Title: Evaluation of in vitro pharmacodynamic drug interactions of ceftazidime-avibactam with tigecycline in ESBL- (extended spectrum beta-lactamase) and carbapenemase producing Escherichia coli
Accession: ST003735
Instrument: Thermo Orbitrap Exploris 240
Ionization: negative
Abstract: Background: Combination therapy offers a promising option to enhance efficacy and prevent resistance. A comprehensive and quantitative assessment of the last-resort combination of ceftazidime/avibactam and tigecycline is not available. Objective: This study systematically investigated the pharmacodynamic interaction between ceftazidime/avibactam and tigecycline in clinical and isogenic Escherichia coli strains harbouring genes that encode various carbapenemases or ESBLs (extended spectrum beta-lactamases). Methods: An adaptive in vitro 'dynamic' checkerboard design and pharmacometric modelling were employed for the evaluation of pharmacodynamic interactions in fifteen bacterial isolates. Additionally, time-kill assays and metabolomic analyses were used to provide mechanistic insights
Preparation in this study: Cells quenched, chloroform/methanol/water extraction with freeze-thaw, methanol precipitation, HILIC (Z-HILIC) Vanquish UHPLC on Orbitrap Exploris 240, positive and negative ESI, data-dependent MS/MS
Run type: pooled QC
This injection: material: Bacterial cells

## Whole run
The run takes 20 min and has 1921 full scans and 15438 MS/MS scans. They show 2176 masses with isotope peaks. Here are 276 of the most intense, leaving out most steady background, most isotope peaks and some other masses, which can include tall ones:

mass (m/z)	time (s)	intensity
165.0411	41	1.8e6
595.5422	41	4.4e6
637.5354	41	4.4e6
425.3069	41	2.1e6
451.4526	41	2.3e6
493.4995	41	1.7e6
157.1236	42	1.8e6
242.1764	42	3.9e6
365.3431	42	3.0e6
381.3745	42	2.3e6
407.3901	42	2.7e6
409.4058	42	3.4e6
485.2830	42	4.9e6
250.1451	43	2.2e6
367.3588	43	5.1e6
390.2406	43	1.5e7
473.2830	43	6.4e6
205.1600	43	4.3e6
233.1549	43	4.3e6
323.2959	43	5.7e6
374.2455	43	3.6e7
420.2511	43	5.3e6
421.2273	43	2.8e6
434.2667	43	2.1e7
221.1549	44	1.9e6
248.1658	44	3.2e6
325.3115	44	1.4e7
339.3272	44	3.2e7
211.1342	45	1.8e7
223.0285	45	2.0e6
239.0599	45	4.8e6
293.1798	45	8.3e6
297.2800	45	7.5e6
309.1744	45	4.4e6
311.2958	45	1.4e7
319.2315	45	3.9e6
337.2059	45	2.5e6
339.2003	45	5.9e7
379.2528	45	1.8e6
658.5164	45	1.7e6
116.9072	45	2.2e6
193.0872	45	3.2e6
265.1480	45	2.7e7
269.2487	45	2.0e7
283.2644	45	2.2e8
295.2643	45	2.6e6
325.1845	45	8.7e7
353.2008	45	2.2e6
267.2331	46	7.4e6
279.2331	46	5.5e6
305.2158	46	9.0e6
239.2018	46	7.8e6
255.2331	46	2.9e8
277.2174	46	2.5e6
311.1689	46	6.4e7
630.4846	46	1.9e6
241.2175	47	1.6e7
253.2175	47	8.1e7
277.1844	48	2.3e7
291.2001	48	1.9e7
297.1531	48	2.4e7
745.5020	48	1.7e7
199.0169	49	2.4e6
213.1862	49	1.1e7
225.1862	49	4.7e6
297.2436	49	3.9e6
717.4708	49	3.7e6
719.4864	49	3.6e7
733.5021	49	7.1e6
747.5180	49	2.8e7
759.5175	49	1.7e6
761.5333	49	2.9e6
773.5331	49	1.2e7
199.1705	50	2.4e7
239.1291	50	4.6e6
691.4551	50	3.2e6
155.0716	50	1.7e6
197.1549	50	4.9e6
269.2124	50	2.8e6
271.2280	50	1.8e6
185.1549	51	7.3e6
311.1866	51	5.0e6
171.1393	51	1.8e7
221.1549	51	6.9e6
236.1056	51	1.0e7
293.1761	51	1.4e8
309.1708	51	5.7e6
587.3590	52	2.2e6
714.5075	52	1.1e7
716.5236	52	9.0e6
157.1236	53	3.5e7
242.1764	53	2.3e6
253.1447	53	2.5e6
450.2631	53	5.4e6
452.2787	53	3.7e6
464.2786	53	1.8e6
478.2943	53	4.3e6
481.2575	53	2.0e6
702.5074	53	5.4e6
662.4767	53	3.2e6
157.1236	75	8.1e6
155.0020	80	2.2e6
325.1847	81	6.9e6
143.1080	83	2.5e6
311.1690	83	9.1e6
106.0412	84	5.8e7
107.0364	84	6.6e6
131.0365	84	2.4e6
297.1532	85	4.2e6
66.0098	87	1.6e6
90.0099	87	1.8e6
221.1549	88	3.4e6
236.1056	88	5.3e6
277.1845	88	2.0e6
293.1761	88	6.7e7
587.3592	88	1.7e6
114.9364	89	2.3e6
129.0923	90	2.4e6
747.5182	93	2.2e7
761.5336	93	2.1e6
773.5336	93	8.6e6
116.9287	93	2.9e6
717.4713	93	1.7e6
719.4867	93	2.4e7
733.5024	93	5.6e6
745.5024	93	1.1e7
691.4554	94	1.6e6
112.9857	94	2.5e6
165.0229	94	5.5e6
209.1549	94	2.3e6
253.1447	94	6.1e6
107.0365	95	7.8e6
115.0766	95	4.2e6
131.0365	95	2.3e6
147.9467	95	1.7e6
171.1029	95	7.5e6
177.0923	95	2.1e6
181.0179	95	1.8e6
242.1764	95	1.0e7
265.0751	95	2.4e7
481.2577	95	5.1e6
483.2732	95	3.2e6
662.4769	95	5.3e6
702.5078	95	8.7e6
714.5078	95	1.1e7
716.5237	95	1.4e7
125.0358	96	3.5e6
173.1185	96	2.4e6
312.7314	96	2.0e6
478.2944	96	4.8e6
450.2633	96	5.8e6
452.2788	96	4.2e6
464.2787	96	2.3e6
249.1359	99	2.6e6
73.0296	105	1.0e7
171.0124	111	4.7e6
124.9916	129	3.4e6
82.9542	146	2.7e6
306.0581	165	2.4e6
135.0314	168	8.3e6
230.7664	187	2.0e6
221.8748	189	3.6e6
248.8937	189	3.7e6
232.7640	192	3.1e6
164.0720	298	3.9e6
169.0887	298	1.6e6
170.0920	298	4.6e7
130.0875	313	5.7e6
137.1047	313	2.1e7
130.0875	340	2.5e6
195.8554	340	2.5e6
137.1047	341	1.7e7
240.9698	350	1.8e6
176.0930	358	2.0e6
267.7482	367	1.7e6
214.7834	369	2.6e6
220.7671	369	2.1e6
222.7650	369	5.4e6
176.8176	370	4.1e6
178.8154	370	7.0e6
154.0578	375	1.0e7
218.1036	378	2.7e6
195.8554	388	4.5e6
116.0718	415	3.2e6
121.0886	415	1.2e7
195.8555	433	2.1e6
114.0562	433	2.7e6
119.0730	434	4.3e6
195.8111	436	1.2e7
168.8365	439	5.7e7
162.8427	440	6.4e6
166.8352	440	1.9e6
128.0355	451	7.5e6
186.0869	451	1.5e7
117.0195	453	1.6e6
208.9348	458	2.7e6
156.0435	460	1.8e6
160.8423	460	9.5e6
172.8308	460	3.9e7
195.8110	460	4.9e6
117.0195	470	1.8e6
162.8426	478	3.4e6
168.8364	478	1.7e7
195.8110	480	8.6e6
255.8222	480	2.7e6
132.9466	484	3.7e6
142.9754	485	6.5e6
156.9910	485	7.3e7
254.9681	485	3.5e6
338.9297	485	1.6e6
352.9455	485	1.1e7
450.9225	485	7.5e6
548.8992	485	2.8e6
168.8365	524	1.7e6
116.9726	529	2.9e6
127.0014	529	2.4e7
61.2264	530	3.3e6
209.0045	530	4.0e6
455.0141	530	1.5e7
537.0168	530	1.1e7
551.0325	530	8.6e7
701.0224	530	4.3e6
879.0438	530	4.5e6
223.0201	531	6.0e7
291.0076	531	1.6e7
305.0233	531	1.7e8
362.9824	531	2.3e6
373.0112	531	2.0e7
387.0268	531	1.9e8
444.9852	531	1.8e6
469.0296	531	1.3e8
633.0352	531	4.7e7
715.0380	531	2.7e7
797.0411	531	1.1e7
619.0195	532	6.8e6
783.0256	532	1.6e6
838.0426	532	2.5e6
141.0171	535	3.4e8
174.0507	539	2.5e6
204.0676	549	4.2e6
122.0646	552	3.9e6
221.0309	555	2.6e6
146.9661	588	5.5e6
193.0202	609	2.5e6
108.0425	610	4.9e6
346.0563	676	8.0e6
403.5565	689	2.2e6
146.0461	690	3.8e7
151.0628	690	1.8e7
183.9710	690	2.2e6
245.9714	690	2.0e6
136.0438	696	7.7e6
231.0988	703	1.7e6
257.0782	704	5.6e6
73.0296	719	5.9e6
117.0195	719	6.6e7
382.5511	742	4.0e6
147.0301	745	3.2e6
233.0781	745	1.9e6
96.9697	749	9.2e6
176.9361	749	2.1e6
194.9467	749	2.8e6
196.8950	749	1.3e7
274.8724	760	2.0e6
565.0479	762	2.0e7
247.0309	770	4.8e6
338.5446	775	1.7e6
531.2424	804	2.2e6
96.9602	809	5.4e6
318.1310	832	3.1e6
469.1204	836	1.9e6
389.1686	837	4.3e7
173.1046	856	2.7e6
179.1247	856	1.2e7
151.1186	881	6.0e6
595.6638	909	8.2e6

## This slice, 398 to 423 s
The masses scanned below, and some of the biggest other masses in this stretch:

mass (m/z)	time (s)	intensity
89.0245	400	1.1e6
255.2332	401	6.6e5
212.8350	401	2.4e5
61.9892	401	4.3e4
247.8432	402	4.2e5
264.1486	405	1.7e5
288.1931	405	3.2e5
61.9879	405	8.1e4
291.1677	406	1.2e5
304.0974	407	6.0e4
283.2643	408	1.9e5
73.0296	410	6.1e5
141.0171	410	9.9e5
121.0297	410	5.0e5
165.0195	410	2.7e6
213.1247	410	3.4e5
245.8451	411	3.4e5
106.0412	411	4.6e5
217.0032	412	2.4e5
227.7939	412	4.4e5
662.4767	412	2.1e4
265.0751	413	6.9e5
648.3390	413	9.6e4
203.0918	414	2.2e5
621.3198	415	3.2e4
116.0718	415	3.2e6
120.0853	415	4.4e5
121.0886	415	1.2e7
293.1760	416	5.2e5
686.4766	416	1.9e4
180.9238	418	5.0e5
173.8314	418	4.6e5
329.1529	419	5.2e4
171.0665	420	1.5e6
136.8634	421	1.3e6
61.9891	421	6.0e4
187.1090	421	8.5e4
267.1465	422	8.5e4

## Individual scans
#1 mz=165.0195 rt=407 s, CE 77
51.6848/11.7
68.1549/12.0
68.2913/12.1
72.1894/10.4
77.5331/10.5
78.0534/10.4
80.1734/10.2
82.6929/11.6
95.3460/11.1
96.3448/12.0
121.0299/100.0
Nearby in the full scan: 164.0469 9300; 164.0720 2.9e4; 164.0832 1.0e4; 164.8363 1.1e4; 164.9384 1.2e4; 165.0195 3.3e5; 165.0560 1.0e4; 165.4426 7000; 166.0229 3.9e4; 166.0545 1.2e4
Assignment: Ion formula C8H5O4-; adduct and structure open. This scan alone may not settle the call. Much of the strong signal is not assigned to this ion.

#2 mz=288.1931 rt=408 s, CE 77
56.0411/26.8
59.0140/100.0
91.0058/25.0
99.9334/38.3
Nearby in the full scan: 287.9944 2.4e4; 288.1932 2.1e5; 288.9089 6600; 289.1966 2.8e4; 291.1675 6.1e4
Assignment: Best ion formula, uncertain: C13H26N3O4-.
Peak formulas, by exact mass: 59.0140 = C2H3O2-

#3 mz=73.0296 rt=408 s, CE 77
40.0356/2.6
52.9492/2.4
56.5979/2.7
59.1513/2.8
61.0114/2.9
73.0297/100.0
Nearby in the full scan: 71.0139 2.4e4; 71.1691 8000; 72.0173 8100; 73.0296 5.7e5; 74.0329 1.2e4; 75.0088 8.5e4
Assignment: Ion formula C3H5O2-; adduct and structure open.

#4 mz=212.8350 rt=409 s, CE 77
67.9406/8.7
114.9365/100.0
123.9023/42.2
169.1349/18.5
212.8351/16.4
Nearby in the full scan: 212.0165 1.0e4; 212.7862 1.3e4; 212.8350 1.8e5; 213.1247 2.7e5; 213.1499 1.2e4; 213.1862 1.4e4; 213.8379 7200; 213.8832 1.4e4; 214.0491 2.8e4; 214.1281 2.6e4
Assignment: Likely inorganic or metal-containing ion. The spectrum may be mixed.

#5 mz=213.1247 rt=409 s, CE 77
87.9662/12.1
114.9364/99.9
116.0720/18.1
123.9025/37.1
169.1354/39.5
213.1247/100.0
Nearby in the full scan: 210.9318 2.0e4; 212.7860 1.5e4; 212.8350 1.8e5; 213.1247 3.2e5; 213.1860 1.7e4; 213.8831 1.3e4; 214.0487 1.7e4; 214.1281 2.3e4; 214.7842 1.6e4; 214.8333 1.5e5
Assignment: Best ion formula, uncertain: C10H17N2O3-. This scan alone may not settle the call.

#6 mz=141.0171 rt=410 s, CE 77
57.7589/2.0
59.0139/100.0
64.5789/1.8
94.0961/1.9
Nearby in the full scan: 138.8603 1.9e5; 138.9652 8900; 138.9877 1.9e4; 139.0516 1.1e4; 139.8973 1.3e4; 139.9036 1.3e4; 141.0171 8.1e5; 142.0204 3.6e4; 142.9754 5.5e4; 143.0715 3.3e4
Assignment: Ion formula C4H6NaO4-; adduct and structure open. Another ion of the same compound would help confirm this.
Peak formulas, by exact mass: 59.0139 = C2H3O2- (loss of C2H3NaO2)

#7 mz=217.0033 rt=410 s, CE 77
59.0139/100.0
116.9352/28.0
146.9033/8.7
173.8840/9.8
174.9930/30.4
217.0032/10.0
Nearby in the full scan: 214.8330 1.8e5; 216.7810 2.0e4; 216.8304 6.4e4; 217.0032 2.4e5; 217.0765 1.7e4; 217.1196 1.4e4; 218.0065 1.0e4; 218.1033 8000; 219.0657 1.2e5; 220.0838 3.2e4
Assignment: Best ion formula, uncertain: C4H9O8S-. Another ion of the same compound would help confirm this.
Peak formulas, by exact mass: 217.0032 = C4H9O8S- precursor; 59.0139 = C2H3O2-

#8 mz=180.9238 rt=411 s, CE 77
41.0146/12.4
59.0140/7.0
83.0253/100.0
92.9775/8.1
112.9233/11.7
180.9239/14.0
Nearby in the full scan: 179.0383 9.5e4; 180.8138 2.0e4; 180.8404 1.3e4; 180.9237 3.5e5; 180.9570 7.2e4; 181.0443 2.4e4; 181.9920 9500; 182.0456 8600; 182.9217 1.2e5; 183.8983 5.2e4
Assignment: No annotation.

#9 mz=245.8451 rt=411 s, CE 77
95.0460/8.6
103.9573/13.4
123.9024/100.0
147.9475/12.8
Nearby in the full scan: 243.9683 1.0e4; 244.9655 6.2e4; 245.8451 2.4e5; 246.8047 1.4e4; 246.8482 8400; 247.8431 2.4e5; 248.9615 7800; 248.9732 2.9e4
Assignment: Likely inorganic or metal-containing ion.

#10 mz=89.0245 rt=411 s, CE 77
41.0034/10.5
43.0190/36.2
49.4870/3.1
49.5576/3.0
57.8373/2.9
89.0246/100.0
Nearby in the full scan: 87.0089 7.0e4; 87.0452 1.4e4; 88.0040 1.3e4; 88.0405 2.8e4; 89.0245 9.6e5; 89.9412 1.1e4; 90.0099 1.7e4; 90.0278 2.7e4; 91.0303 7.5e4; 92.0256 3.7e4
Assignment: Ion formula C3H5O3-; adduct and structure open.
Peak formulas, by exact mass: 89.0246 = C3H5O3- precursor; 43.0190 = C2H3O- (loss of CH2O2); 41.0034 = C2HO- (loss of CH4O2)

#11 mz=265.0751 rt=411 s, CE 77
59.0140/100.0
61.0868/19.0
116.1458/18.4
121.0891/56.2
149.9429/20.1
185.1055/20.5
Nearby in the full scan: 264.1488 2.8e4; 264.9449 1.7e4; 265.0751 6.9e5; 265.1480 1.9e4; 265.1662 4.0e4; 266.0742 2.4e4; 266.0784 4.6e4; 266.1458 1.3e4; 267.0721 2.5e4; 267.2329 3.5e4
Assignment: Ion formula C10H17O6S-; adduct and structure open. This scan alone may not settle the call. Much of the strong signal is not assigned to this ion.

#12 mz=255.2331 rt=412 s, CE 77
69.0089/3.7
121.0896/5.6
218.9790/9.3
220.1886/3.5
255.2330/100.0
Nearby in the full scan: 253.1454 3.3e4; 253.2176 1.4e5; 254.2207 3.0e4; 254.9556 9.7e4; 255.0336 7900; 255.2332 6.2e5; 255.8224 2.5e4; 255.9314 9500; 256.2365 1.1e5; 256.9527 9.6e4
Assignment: Ion formula C16H31O2-; adduct and structure open.

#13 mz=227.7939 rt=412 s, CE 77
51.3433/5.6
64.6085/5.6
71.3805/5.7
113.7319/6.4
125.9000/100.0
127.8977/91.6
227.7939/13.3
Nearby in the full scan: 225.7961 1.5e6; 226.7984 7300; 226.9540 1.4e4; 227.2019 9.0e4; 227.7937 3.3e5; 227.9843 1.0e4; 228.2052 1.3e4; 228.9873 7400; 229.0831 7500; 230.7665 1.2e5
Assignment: Likely inorganic or metal-containing ion. This scan alone may not settle the call.

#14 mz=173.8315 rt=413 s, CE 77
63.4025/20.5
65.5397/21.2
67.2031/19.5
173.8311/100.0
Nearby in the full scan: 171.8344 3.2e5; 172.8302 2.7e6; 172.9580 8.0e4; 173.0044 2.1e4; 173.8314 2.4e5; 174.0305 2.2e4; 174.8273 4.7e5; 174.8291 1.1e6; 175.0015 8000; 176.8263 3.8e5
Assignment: Likely inorganic or metal-containing ion. This scan alone may not settle the call.

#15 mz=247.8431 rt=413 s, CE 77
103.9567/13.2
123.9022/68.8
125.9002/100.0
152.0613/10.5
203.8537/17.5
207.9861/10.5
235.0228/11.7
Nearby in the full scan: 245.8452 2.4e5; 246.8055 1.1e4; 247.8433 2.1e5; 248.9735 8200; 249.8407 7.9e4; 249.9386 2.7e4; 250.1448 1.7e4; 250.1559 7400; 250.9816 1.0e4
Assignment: Likely inorganic or metal-containing ion.

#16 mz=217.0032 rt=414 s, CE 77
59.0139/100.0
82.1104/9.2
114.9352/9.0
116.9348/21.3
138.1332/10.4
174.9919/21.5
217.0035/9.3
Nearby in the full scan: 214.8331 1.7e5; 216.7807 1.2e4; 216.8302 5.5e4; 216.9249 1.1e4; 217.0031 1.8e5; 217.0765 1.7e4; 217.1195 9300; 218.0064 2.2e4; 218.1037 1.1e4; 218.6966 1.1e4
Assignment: Best ion formula, uncertain: C4H9O8S-. Another ion of the same compound would help confirm this.
Peak formulas, by exact mass: 217.0035 = C4H9O8S- precursor; 174.9919 = C2H7O7S- (loss of C2H2O); 59.0139 = C2H3O2-

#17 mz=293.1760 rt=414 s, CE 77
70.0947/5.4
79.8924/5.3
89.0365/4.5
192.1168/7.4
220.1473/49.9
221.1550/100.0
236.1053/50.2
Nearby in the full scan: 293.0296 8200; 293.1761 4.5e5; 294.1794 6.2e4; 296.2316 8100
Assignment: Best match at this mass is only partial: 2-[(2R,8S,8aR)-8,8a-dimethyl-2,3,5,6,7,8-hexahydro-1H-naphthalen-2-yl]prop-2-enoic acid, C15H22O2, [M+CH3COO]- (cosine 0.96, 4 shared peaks). Ranked ion formulas (unconfirmed): C17H25O4- 0.90.

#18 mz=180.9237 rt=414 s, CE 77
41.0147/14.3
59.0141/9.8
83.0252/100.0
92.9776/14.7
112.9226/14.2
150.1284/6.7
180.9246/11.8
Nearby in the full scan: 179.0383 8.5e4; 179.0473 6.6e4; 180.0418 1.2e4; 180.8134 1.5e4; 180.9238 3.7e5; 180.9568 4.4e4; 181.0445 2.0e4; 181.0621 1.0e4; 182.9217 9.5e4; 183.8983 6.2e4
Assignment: No annotation.

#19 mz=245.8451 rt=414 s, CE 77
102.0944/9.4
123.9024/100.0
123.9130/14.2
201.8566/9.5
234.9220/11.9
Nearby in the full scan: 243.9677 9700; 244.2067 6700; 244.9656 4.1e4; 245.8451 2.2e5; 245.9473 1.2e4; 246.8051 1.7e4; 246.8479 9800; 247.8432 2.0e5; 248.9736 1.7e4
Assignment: Likely inorganic or metal-containing ion.

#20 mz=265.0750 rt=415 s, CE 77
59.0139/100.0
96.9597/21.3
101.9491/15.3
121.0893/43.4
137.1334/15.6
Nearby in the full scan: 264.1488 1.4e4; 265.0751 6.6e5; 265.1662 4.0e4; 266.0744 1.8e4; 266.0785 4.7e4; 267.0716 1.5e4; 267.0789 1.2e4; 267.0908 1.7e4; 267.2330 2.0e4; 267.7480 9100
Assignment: Likely formula C10H18O6S ([M-H]-, ion C10H17O6S-). This scan alone may not settle the call.
Peak formulas, by exact mass: 96.9597 = HO4S-; 59.0139 = C2H3O2-

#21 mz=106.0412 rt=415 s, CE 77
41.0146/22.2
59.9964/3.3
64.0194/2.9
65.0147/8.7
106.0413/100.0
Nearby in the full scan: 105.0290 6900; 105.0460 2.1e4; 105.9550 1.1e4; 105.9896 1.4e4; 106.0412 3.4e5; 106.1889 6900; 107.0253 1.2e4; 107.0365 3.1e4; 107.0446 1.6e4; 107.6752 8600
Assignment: Likely formula C5H5N3 ([M-H]-, ion C5H4N3-).
Candidates for C5H5N3 [M-H]-, with the chance of each: 5-ethynyl-1H-imidazol-2-amine, C#Cc1cnc(N)[nH]1: 0.11; CC(CC#N)=NC#N (in silico): 0.04; other: 0.85
Peak formulas, by exact mass: 106.0413 = C5H4N3- precursor; 65.0147 = C3HN2- (loss of C2H3N); 64.0194 = C4H2N- (loss of CH2N2)

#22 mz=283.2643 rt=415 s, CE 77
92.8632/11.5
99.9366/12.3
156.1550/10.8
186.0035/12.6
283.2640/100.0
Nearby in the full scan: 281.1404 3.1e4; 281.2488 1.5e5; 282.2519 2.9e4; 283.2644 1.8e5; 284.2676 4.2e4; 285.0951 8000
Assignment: Best ion formula, uncertain: C18H35O2-.

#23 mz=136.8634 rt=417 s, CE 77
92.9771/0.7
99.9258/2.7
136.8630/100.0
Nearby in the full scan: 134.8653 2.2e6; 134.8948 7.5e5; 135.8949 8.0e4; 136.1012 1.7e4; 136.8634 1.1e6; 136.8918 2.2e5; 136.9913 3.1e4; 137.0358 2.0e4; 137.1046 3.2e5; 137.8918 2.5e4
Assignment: Likely inorganic or metal-containing ion. This scan alone may not settle the call.

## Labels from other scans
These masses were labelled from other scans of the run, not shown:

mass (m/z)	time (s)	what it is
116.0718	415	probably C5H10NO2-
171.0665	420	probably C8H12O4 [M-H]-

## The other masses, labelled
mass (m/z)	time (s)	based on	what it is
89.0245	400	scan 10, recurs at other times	C3H5O3- (perhaps background, or a peak's tail)
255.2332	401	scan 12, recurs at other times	probably C16H31O2- (perhaps background, or a peak's tail)
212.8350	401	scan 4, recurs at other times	probably an inorganic or metal-containing ion (perhaps background, or a peak's tail)
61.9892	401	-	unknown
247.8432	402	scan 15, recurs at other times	probably an inorganic or metal-containing ion (perhaps background, or a peak's tail)
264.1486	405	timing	probably [M+Cl]- of the molecule that gives 288.1931 (tentatively C11H23N3O2)
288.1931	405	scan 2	tentatively C13H26N3O4-, which with 264.1486 and 291.1677 fits [M+CH3COO]- of C11H23N3O2
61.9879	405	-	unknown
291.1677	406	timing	probably [M+NO3]- of the molecule that gives 288.1931 (tentatively C11H23N3O2)
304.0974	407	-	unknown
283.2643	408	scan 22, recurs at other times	tentatively C18H35O2- (perhaps background, or a peak's tail)
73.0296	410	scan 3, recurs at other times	probably C3H5O2- (perhaps background, or a peak's tail)
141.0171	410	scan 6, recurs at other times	probably C4H6NaO4- (perhaps background, or a peak's tail)
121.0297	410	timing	probably an in-source fragment of the molecule that gives 165.0195 (C8H5O4-)
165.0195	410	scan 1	probably C8H5O4- (the spectrum may be mixed)
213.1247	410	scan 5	tentatively C10H17N2O3-
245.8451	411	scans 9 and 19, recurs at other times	probably an inorganic or metal-containing ion (perhaps background, or a peak's tail)
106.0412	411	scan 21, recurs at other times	probably C5H5N3 [M-H]- (perhaps background, or a peak's tail)
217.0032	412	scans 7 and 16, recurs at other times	tentatively C4H9O8S- (perhaps background, or a peak's tail)
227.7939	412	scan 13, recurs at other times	probably an inorganic or metal-containing ion (perhaps background, or a peak's tail)
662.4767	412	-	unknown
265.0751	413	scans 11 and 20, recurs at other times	probably C10H18O6S [M-H]- (perhaps background, or a peak's tail)
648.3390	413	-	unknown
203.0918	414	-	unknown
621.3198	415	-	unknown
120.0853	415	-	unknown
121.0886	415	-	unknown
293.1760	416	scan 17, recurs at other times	unknown (perhaps background, or a peak's tail)
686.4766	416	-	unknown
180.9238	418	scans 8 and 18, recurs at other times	unknown (perhaps background, or a peak's tail)
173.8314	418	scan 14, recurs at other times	probably an inorganic or metal-containing ion (perhaps background, or a peak's tail)
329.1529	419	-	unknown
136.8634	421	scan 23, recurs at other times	probably an inorganic or metal-containing ion (perhaps background, or a peak's tail)
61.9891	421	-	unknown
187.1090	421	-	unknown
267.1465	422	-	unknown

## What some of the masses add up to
- At 405 s, 3 masses probably come from one molecule, C11H23N3O2: 288.1931 [M+CH3COO]-, 264.1486 [M+Cl]- and 291.1677 [M+NO3]-.